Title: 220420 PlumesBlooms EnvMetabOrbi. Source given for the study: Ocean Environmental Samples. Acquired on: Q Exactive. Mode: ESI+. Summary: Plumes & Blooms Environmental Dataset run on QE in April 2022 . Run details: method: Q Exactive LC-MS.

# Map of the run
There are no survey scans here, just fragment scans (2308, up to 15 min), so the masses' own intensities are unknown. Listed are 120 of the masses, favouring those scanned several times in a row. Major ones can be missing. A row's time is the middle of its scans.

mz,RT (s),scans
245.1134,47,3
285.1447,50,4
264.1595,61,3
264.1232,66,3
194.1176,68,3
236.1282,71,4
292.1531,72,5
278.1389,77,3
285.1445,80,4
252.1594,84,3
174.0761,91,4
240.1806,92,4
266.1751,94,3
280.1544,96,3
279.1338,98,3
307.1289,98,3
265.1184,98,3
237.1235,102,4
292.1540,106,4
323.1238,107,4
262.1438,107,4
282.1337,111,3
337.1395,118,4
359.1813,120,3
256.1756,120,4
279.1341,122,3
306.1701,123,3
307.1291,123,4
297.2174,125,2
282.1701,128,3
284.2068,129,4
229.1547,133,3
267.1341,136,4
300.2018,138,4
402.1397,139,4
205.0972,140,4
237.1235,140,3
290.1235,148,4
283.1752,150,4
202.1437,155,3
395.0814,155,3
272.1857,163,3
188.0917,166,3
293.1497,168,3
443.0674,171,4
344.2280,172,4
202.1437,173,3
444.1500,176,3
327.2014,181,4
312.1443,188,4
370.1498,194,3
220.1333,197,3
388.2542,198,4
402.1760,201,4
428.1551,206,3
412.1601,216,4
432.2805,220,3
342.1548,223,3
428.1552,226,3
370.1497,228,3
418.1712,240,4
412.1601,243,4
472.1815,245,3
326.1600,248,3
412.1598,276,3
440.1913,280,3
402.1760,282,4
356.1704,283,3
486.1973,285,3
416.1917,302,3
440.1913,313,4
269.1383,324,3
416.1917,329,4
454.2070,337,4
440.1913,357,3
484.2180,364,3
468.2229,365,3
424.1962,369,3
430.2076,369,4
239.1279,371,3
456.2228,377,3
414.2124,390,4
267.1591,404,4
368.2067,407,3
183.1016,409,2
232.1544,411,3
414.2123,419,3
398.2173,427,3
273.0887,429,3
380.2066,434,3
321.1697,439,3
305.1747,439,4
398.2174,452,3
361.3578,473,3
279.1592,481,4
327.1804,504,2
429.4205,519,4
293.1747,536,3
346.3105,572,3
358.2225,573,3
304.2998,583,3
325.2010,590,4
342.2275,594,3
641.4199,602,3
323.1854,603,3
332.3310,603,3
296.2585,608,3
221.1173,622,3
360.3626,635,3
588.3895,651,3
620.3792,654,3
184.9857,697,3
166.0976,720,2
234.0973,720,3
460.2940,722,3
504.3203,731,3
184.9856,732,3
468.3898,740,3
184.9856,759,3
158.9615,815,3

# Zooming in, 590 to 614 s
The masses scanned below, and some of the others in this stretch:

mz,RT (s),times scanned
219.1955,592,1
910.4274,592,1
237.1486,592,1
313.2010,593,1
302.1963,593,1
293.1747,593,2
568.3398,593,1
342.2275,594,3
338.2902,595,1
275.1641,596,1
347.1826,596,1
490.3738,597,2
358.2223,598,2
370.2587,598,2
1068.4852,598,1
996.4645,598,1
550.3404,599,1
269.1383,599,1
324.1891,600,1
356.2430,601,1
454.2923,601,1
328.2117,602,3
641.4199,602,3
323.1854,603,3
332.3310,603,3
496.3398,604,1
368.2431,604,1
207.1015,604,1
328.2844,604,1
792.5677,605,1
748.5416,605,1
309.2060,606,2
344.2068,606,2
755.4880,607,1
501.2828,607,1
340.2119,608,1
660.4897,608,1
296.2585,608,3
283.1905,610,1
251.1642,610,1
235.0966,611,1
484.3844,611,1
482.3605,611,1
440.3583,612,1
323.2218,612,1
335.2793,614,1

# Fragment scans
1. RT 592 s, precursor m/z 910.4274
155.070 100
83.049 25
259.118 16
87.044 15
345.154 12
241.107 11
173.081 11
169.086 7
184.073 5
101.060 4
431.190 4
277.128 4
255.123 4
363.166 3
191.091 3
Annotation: Ion formula probably C41H68NO21+.
Peaks: m/z 83.049 C5H7O+; m/z 87.044 C4H7O2+; m/z 101.060 C5H9O2+; m/z 155.070 C8H11O3+; m/z 169.086 C9H13O3+; m/z 173.081 C8H13O4+; m/z 241.107 C12H17O5+; m/z 259.118 C12H19O6+; m/z 345.154 C16H25O8+; m/z 431.190 C20H31O10+

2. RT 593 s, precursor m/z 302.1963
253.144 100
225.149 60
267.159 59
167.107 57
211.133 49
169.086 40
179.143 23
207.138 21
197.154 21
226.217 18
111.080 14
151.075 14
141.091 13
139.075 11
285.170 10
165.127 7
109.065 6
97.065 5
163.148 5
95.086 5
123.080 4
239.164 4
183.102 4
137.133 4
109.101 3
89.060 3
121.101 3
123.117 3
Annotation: Ion formula C15H28NO5+; adduct and structure open.
Peaks: m/z 95.086 C7H11+; m/z 97.065 C6H9O+; m/z 109.065 C7H9O+ (loss of C8H19NO4); m/z 111.080 C7H11O+ (loss of C8H17NO4); m/z 123.080 C8H11O+ (loss of C7H17NO4); m/z 139.075 C8H11O2+ (loss of C7H17NO3); m/z 141.091 C8H13O2+ (loss of C7H15NO3); m/z 151.075 C9H11O2+; m/z 163.148 C12H19+ (loss of C3H9NO5); m/z 165.127 C11H17O+ (loss of C4H11NO4); m/z 167.107 C10H15O2+ (loss of C5H13NO3); m/z 169.086 C9H13O3+ (loss of C6H15NO2); m/z 179.143 C12H19O+ (loss of C3H9NO4); m/z 197.154 C12H21O2+ (loss of C3H7NO3); m/z 207.138 C13H19O2+; m/z 211.133 C12H19O3+ (loss of C3H9NO2); m/z 225.149 C13H21O3+ (loss of C2H7NO2); m/z 253.144 C14H21O4+; m/z 267.159 C15H23O4+ (loss of H2O + NH3); m/z 285.170 C15H25O5+ (loss of NH3)

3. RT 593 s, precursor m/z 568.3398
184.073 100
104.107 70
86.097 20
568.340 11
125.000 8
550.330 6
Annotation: LPC 22:6, C30H50NO7P, [M+H]+; lysophosphatidylcholine by its class-specific fragments. Double-bond position and branching are not determined.
Peaks: m/z 86.097 C5H12N+; m/z 104.107 C5H14NO+; m/z 125.000 C2H6O4P+; m/z 184.073 C5H15NO4P+; m/z 550.330 C30H49NO6P+ (loss of H2O); m/z 568.340 C30H51NO7P+ precursor

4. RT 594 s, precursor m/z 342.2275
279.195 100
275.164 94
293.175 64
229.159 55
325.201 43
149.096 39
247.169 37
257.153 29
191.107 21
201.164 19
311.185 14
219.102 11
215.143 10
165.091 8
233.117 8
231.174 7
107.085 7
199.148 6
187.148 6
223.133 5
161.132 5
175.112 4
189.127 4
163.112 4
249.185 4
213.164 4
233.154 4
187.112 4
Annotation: Likely formula C18H28O5 ([M+NH4]+, ion C18H32NO5+).
Peaks: m/z 107.085 C8H11+; m/z 149.096 C10H13O+ (loss of C8H19NO4); m/z 161.132 C12H17+ (loss of C6H15NO5); m/z 163.112 C11H15O+ (loss of C7H17NO4); m/z 165.091 C10H13O2+ (loss of C8H19NO3); m/z 175.112 C12H15O+; m/z 187.148 C14H19+; m/z 199.148 C15H19+; m/z 201.164 C15H21+; m/z 215.143 C15H19O+; m/z 223.133 C13H19O3+ (loss of C5H13NO2); m/z 229.159 C16H21O+; m/z 231.174 C16H23O+; m/z 247.169 C16H23O2+; m/z 249.185 C16H25O2+ (loss of C2H7NO3); m/z 257.153 C17H21O2+; m/z 275.164 C17H23O3+; m/z 279.195 C17H27O3+ (loss of CH5NO2); m/z 293.175 C17H25O4+; m/z 311.185 C17H27O5+ (loss of CH5N); m/z 325.201 C18H29O5+ (loss of NH3)

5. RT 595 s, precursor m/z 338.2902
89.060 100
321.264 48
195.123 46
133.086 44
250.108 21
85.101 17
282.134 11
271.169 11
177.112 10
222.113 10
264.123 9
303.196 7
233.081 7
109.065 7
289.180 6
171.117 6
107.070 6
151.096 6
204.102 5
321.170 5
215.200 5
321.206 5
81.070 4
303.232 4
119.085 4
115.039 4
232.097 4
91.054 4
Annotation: Likely formula C17H36O5 ([M+NH4]+, ion C17H40NO5+). Class: Organooxygen compounds.
Peaks: m/z 81.070 C6H9+; m/z 85.101 C6H13+; m/z 107.070 C4H11O3+; m/z 109.065 C7H9O+; m/z 151.096 C6H15O4+ (loss of C11H25NO); m/z 195.123 C8H19O5+ (loss of C9H21N); m/z 321.264 C17H37O5+ (loss of NH3)
Structure candidates for C17H36O5 [M+NH4]+, most likely first: 2-[2-[2-(2-nonoxyethoxy)ethoxy]ethoxy]ethanol, CCCCCCCCCOCCOCCOCCOCCO 34%; 2-[2-[2-[2-(7-methyloctoxy)ethoxy]ethoxy]ethoxy]ethanol, CC(C)CCCCCCOCCOCCOCCOCCO 6%; something else 60%

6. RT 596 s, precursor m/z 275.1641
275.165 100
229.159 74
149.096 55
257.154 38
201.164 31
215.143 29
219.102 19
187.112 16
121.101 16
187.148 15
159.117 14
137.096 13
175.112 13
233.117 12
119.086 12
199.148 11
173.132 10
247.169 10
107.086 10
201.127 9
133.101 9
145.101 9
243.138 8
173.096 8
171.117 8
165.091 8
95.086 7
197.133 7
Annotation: Ion formula C17H23O3+; adduct and structure open.
Peaks: m/z 95.086 C7H11+ (loss of C10H12O3); m/z 107.086 C8H11+ (loss of C9H12O3); m/z 119.086 C9H11+ (loss of C8H12O3); m/z 121.101 C9H13+ (loss of C8H10O3); m/z 133.101 C10H13+ (loss of C7H10O3); m/z 137.096 C9H13O+ (loss of C8H10O2); m/z 145.101 C11H13+ (loss of C6H10O3); m/z 149.096 C10H13O+ (loss of C7H10O2); m/z 159.117 C12H15+ (loss of C5H8O3); m/z 165.091 C10H13O2+ (loss of C7H10O); m/z 171.117 C13H15+ (loss of C4H8O3); m/z 173.096 C12H13O+ (loss of C5H10O2); m/z 173.132 C13H17+ (loss of C4H6O3); m/z 175.112 C12H15O+ (loss of C5H8O2); m/z 187.112 C13H15O+ (loss of C4H8O2); m/z 187.148 C14H19+ (loss of C3H4O3); m/z 197.133 C15H17+ (loss of C2H6O3); m/z 199.148 C15H19+ (loss of C2H4O3); m/z 201.127 C14H17O+ (loss of C3H6O2); m/z 201.164 C15H21+ (loss of C2H2O3); m/z 215.143 C15H19O+ (loss of C2H4O2); m/z 219.102 C13H15O3+ (loss of C4H8); m/z 229.159 C16H21O+ (loss of CH2O2); m/z 233.117 C14H17O3+ (loss of C3H6); m/z 243.138 C16H19O2+ (loss of CH4O); m/z 247.169 C16H23O2+ (loss of CO); m/z 257.154 C17H21O2+ (loss of H2O); m/z 275.165 C17H23O3+ precursor

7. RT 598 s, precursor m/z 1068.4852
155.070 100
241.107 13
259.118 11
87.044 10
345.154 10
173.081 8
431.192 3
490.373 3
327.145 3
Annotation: Likely formula C48H74O25 ([M+NH4]+, ion C48H78NO25+). Class: Carboxylic acids and derivatives.
Peaks: m/z 87.044 C4H7O2+; m/z 155.070 C8H11O3+; m/z 173.081 C8H13O4+; m/z 241.107 C12H17O5+; m/z 259.118 C12H19O6+; m/z 345.154 C16H25O8+
Structure candidates for C48H74O25 [M+NH4]+, most likely first: CC(O)CC(=O)OC(C)CC(=O)OC(C)CC(=O)OC(C)CC(=O)OC(C)CC(=O)OC(C)CC(=O)OC(C)CC(=O)OC(C)CC(=O)OC(C)CC(=O)OC(C)CC(=O)OC(C)CC(=O)OC(C)CC(=O)O (in silico) 21%; something else 79%

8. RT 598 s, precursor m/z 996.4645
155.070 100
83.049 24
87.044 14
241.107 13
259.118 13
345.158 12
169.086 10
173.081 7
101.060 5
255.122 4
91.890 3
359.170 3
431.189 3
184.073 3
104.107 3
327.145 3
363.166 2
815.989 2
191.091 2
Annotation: Small ions: 173.081 C8H13O4+, 169.086 C9H13O3+, 155.070 C8H11O3+, 87.044 C4H7O2+, 83.049 C5H7O+.

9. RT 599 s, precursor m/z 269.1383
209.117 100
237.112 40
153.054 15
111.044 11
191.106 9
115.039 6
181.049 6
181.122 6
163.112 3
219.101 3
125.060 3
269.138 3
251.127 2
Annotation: Ion formula C14H21O5+; adduct and structure open.
Peaks: m/z 111.044 C6H7O2+ (loss of C8H14O3); m/z 115.039 C5H7O3+ (loss of C9H14O2); m/z 153.054 C8H9O3+ (loss of C6H12O2); m/z 181.049 C9H9O4+ (loss of C5H12O); m/z 181.122 C11H17O2+ (loss of C3H4O3); m/z 191.106 C12H15O2+ (loss of C2H6O3); m/z 209.117 C12H17O3+ (loss of C2H4O2); m/z 237.112 C13H17O4+ (loss of CH4O); m/z 269.138 C14H21O5+ precursor

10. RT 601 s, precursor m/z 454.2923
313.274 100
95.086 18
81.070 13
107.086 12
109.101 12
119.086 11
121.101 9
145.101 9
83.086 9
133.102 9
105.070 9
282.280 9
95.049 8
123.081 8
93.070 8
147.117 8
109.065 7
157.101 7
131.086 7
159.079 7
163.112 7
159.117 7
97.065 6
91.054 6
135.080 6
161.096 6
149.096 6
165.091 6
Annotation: lysophosphatidylethanolamine; LPE 16:0; C21H44NO7P; [M+H]+.
Peaks: m/z 81.070 C6H9+; m/z 83.086 C6H11+; m/z 91.054 C7H7+; m/z 93.070 C7H9+; m/z 95.049 C6H7O+; m/z 95.086 C7H11+; m/z 97.065 C6H9O+; m/z 105.070 C8H9+; m/z 107.086 C8H11+; m/z 109.065 C7H9O+; m/z 109.101 C8H13+; m/z 119.086 C9H11+; m/z 121.101 C9H13+; m/z 123.081 C8H11O+; m/z 131.086 C10H11+; m/z 133.102 C10H13+; m/z 135.080 C9H11O+; m/z 145.101 C11H13+; m/z 147.117 C11H15+; m/z 149.096 C10H13O+; m/z 157.101 C12H13+; m/z 159.117 C12H15+; m/z 161.096 C11H13O+; m/z 163.112 C11H15O+; m/z 165.091 C10H13O2+; m/z 282.280 C18H36NO+ (loss of C3H9O6P); m/z 313.274 C19H37O3+ (loss of C2H8NO4P)

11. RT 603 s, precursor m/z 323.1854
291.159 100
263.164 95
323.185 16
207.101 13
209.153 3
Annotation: Ion formula C18H27O5+; adduct and structure open.
Peaks: m/z 207.101 C12H15O3+ (loss of C6H12O2); m/z 263.164 C16H23O3+ (loss of C2H4O2); m/z 291.159 C17H23O4+ (loss of CH4O); m/z 323.185 C18H27O5+ precursor

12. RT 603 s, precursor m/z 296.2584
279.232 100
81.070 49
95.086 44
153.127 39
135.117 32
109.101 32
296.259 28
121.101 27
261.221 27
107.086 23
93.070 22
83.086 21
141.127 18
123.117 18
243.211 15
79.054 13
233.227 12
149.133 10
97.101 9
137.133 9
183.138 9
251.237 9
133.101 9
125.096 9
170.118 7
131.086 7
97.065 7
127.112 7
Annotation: Ion formula C18H34NO2+; adduct and structure open.
Peaks: m/z 79.054 C6H7+; m/z 81.070 C6H9+; m/z 83.086 C6H11+; m/z 93.070 C7H9+; m/z 95.086 C7H11+; m/z 97.065 C6H9O+ (loss of C12H25NO); m/z 97.101 C7H13+ (loss of C11H21NO2); m/z 107.086 C8H11+ (loss of C10H23NO2); m/z 109.101 C8H13+ (loss of C10H21NO2); m/z 121.101 C9H13+ (loss of C9H21NO2); m/z 123.117 C9H15+ (loss of C9H19NO2); m/z 125.096 C8H13O+ (loss of C10H21NO); m/z 127.112 C8H15O+ (loss of C10H19NO); m/z 131.086 C10H11+; m/z 133.101 C10H13+; m/z 135.117 C10H15+ (loss of C8H19NO2); m/z 137.133 C10H17+ (loss of C8H17NO2); m/z 141.127 C9H17O+ (loss of C9H17NO); m/z 149.133 C11H17+ (loss of C7H17NO2); m/z 153.127 C10H17O+ (loss of C8H17NO); m/z 170.118 C9H16NO2+ (loss of C9H18); m/z 183.138 C11H19O2+ (loss of C7H15N); m/z 233.227 C17H29+ (loss of CH5NO2); m/z 243.211 C18H27+ (loss of 2 H2O + NH3); m/z 251.237 C17H31O+ (loss of CH3NO); m/z 261.221 C18H29O+ (loss of H2O + NH3); m/z 279.232 C18H31O2+ (loss of NH3); m/z 296.259 C18H34NO2+ precursor

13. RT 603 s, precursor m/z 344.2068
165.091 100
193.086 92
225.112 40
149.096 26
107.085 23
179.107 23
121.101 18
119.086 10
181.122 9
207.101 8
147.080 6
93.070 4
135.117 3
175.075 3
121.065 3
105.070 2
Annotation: Likely formula C17H26O6 ([M+NH4]+, ion C17H30NO6+).
Peaks: m/z 107.085 C8H11+; m/z 119.086 C9H11+; m/z 121.101 C9H13+; m/z 147.080 C10H11O+; m/z 149.096 C10H13O+ (loss of C7H17NO5); m/z 165.091 C10H13O2+ (loss of C7H17NO4); m/z 179.107 C11H15O2+ (loss of C6H15NO4); m/z 181.122 C11H17O2+ (loss of C6H13NO4); m/z 225.112 C12H17O4+ (loss of C5H13NO2)

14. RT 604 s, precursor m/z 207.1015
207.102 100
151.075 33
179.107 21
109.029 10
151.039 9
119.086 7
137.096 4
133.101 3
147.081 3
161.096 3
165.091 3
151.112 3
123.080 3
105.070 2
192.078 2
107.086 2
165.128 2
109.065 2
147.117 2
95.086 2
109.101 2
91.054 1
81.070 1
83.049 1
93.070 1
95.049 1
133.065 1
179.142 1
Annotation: Ion formula C12H15O3+; adduct and structure open.
Peaks: m/z 91.054 C7H7+ (loss of C5H8O3); m/z 95.086 C7H11+ (loss of C5H4O3); m/z 105.070 C8H9+ (loss of C4H6O3); m/z 107.086 C8H11+ (loss of C4H4O3); m/z 109.029 C6H5O2+ (loss of C6H10O); m/z 109.065 C7H9O+ (loss of C5H6O2); m/z 109.101 C8H13+ (loss of C4H2O3); m/z 119.086 C9H11+ (loss of C3H4O3); m/z 123.080 C8H11O+ (loss of C4H4O2); m/z 133.101 C10H13+ (loss of C2H2O3); m/z 137.096 C9H13O+ (loss of C3H2O2); m/z 147.081 C10H11O+ (loss of C2H4O2); m/z 151.039 C8H7O3+ (loss of C4H8); m/z 151.075 C9H11O2+ (loss of C3H4O); m/z 151.112 C10H15O+ (loss of C2O2); m/z 161.096 C11H13O+ (loss of CH2O2); m/z 165.091 C10H13O2+ (loss of C2H2O); m/z 179.107 C11H15O2+ (loss of CO); m/z 207.102 C12H15O3+ precursor

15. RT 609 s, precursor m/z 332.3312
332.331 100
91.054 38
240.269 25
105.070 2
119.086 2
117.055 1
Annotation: [M]+ of C23H42N: Benzyl-dimethyl-tetradecylammonium, CCCCCCCCCCCCCC[N+](C)(C)Cc1ccccc1, or an isomer much like it. Class: Benzene and substituted derivatives.
Peaks: m/z 91.054 C7H7+; m/z 105.070 C8H9+; m/z 119.086 C9H11+; m/z 240.269 C16H34N+ (loss of C7H8); m/z 332.331 C23H42N+ precursor

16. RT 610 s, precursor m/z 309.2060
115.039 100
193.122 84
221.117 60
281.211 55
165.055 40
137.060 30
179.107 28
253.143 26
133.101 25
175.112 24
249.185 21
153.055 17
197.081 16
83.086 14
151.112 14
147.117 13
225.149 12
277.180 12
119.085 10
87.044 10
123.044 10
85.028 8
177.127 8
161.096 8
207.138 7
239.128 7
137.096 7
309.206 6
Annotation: Ion formula C18H29O4+; adduct and structure open.
Peaks: m/z 83.086 C6H11+; m/z 85.028 C4H5O2+; m/z 87.044 C4H7O2+; m/z 115.039 C5H7O3+ (loss of C13H22O); m/z 119.085 C9H11+ (loss of C9H18O4); m/z 123.044 C7H7O2+ (loss of C11H22O2); m/z 133.101 C10H13+ (loss of C8H16O4); m/z 137.060 C8H9O2+ (loss of C10H20O2); m/z 137.096 C9H13O+ (loss of C9H16O3); m/z 147.117 C11H15+ (loss of C7H14O4); m/z 151.112 C10H15O+ (loss of C8H14O3); m/z 153.055 C8H9O3+ (loss of C10H20O); m/z 161.096 C11H13O+ (loss of C7H16O3); m/z 165.055 C9H9O3+ (loss of C9H20O); m/z 175.112 C12H15O+ (loss of C6H14O3); m/z 177.127 C12H17O+ (loss of C6H12O3); m/z 179.107 C11H15O2+ (loss of C7H14O2); m/z 193.122 C12H17O2+ (loss of C6H12O2); m/z 197.081 C10H13O4+ (loss of C8H16); m/z 207.138 C13H19O2+ (loss of C5H10O2); m/z 221.117 C13H17O3+ (loss of C5H12O); m/z 225.149 C13H21O3+ (loss of C5H8O); m/z 239.128 C13H19O4+ (loss of C5H10); m/z 249.185 C16H25O2+ (loss of C2H4O2); m/z 253.143 C14H21O4+ (loss of C4H8); m/z 277.180 C17H25O3+ (loss of CH4O); m/z 281.211 C17H29O3+ (loss of CO); m/z 309.206 C18H29O4+ precursor

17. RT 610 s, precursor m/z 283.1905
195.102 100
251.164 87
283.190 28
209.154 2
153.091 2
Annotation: Likely formula C16H26O4 ([M+H]+, ion C16H27O4+).
Peaks: m/z 195.102 C11H15O3+ (loss of C5H12O); m/z 251.164 C15H23O3+ (loss of CH4O); m/z 283.190 C16H27O4+ precursor

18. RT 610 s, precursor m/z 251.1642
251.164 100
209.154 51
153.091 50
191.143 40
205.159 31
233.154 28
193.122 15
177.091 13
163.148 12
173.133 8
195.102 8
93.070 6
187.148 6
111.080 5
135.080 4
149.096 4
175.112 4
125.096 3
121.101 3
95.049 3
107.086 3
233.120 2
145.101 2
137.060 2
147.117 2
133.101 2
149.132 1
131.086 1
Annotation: Ion formula C15H23O3+; adduct and structure open.
Peaks: m/z 93.070 C7H9+ (loss of C8H14O3); m/z 95.049 C6H7O+ (loss of C9H16O2); m/z 107.086 C8H11+ (loss of C7H12O3); m/z 111.080 C7H11O+ (loss of C8H12O2); m/z 121.101 C9H13+ (loss of C6H10O3); m/z 125.096 C8H13O+ (loss of C7H10O2); m/z 135.080 C9H11O+ (loss of C6H12O2); m/z 137.060 C8H9O2+ (loss of C7H14O); m/z 145.101 C11H13+ (loss of C4H10O3); m/z 149.096 C10H13O+ (loss of C5H10O2); m/z 153.091 C9H13O2+ (loss of C6H10O); m/z 163.148 C12H19+ (loss of C3H4O3); m/z 173.133 C13H17+ (loss of C2H6O3); m/z 175.112 C12H15O+ (loss of C3H8O2); m/z 177.091 C11H13O2+ (loss of C4H10O); m/z 187.148 C14H19+ (loss of CH2O2 + H2O); m/z 191.143 C13H19O+ (loss of C2H4O2); m/z 193.122 C12H17O2+ (loss of C3H6O); m/z 195.102 C11H15O3+ (loss of C4H8); m/z 205.159 C14H21O+ (loss of CH2O2); m/z 209.154 C13H21O2+ (loss of C2H2O); m/z 233.154 C15H21O2+ (loss of H2O); m/z 251.164 C15H23O3+ precursor

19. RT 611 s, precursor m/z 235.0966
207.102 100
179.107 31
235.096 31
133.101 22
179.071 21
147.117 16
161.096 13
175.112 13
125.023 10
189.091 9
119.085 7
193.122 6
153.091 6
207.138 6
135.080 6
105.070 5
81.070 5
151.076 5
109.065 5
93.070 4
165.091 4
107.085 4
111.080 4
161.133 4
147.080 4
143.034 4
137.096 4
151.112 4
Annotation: Ion formula C13H15O4+; adduct and structure open.
Peaks: m/z 81.070 C6H9+ (loss of C7H6O4); m/z 93.070 C7H9+ (loss of C6H6O4); m/z 105.070 C8H9+ (loss of C5H6O4); m/z 107.085 C8H11+ (loss of C5H4O4); m/z 109.065 C7H9O+ (loss of C6H6O3); m/z 111.080 C7H11O+ (loss of C6H4O3); m/z 119.085 C9H11+ (loss of C4H4O4); m/z 125.023 C6H5O3+ (loss of C7H10O); m/z 133.101 C10H13+ (loss of C3H2O4); m/z 135.080 C9H11O+ (loss of C4H4O3); m/z 147.080 C10H11O+ (loss of C3H4O3); m/z 147.117 C11H15+ (loss of C2O4); m/z 151.076 C9H11O2+ (loss of C4H4O2); m/z 153.091 C9H13O2+ (loss of C4H2O2); m/z 161.096 C11H13O+ (loss of C2H2O3); m/z 165.091 C10H13O2+ (loss of C3H2O2); m/z 179.071 C10H11O3+ (loss of C3H4O); m/z 179.107 C11H15O2+ (loss of C2O2); m/z 189.091 C12H13O2+ (loss of CH2O2); m/z 207.102 C12H15O3+ (loss of CO); m/z 235.096 C13H15O4+ precursor

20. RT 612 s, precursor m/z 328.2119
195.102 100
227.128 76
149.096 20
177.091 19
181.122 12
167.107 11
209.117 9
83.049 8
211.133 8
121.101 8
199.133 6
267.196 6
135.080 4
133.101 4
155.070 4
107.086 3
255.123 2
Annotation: Ion formula C17H30NO5+; adduct and structure open.
Peaks: m/z 83.049 C5H7O+; m/z 121.101 C9H13+; m/z 135.080 C9H11O+ (loss of C8H19NO4); m/z 149.096 C10H13O+ (loss of C7H17NO4); m/z 167.107 C10H15O2+ (loss of C7H15NO3); m/z 177.091 C11H13O2+; m/z 181.122 C11H17O2+ (loss of C6H13NO3); m/z 195.102 C11H15O3+ (loss of C6H15NO2); m/z 199.133 C11H19O3+ (loss of C6H11NO2); m/z 209.117 C12H17O3+ (loss of C5H13NO2); m/z 211.133 C12H19O3+ (loss of C5H11NO2); m/z 227.128 C12H19O4+ (loss of C5H11NO); m/z 267.196 C16H27O3+ (loss of CH3NO2)

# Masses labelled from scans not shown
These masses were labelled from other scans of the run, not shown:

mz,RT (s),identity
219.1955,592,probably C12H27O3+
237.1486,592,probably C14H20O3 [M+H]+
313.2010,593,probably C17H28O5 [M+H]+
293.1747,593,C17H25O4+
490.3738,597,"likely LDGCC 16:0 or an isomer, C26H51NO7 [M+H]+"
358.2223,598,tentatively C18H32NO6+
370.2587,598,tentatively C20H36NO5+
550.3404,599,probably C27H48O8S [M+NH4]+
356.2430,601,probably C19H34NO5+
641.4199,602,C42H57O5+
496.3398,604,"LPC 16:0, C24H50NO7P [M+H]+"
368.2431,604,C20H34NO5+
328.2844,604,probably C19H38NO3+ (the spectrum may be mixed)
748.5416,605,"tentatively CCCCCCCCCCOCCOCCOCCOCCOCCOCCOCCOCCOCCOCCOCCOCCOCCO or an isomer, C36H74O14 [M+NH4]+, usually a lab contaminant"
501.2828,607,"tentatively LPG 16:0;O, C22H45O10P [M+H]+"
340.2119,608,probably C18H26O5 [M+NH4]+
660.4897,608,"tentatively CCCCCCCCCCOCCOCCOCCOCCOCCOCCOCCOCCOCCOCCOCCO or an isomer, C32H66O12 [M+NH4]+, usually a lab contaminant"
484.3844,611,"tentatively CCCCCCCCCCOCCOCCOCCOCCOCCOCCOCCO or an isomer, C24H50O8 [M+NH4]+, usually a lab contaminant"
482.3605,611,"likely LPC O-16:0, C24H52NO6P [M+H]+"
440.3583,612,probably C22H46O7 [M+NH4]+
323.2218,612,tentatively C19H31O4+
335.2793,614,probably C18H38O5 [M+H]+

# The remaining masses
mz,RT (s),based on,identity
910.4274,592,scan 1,tentatively C41H68NO21+
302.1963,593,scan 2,C15H28NO5+
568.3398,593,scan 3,"LPC 22:6, C30H50NO7P [M+H]+"
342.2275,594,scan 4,probably C18H28O5 [M+NH4]+
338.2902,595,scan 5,probably C17H36O5 [M+NH4]+
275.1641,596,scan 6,C17H23O3+
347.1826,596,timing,probably [M+Na]+ of the molecule that gives 342.2275 (C18H28O5)
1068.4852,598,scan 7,probably C48H74O25 [M+NH4]+
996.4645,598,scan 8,unassigned
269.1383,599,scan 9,C14H21O5+
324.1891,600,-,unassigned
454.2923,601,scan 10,"LPE 16:0, C21H44NO7P [M+H]+"
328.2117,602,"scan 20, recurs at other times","C17H30NO5+ (perhaps background, or a peak's tail)"
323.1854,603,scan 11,C18H27O5+
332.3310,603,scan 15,"Benzyl-dimethyl-tetradecylammonium or an isomer, C23H42N [M]+, usually a lab contaminant"
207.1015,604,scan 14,C12H15O3+
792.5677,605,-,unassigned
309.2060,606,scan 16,C18H29O4+
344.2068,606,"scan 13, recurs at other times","probably C17H26O6 [M+NH4]+ (perhaps background, or a peak's tail)"
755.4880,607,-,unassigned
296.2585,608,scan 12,C18H34NO2+
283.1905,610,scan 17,probably C16H26O4 [M+H]+
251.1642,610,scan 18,C15H23O3+
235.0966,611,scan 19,C13H15O4+

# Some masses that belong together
- At 594 s, 2 masses probably come from one molecule, C18H28O5: 342.2275 [M+NH4]+ and 347.1826 [M+Na]+.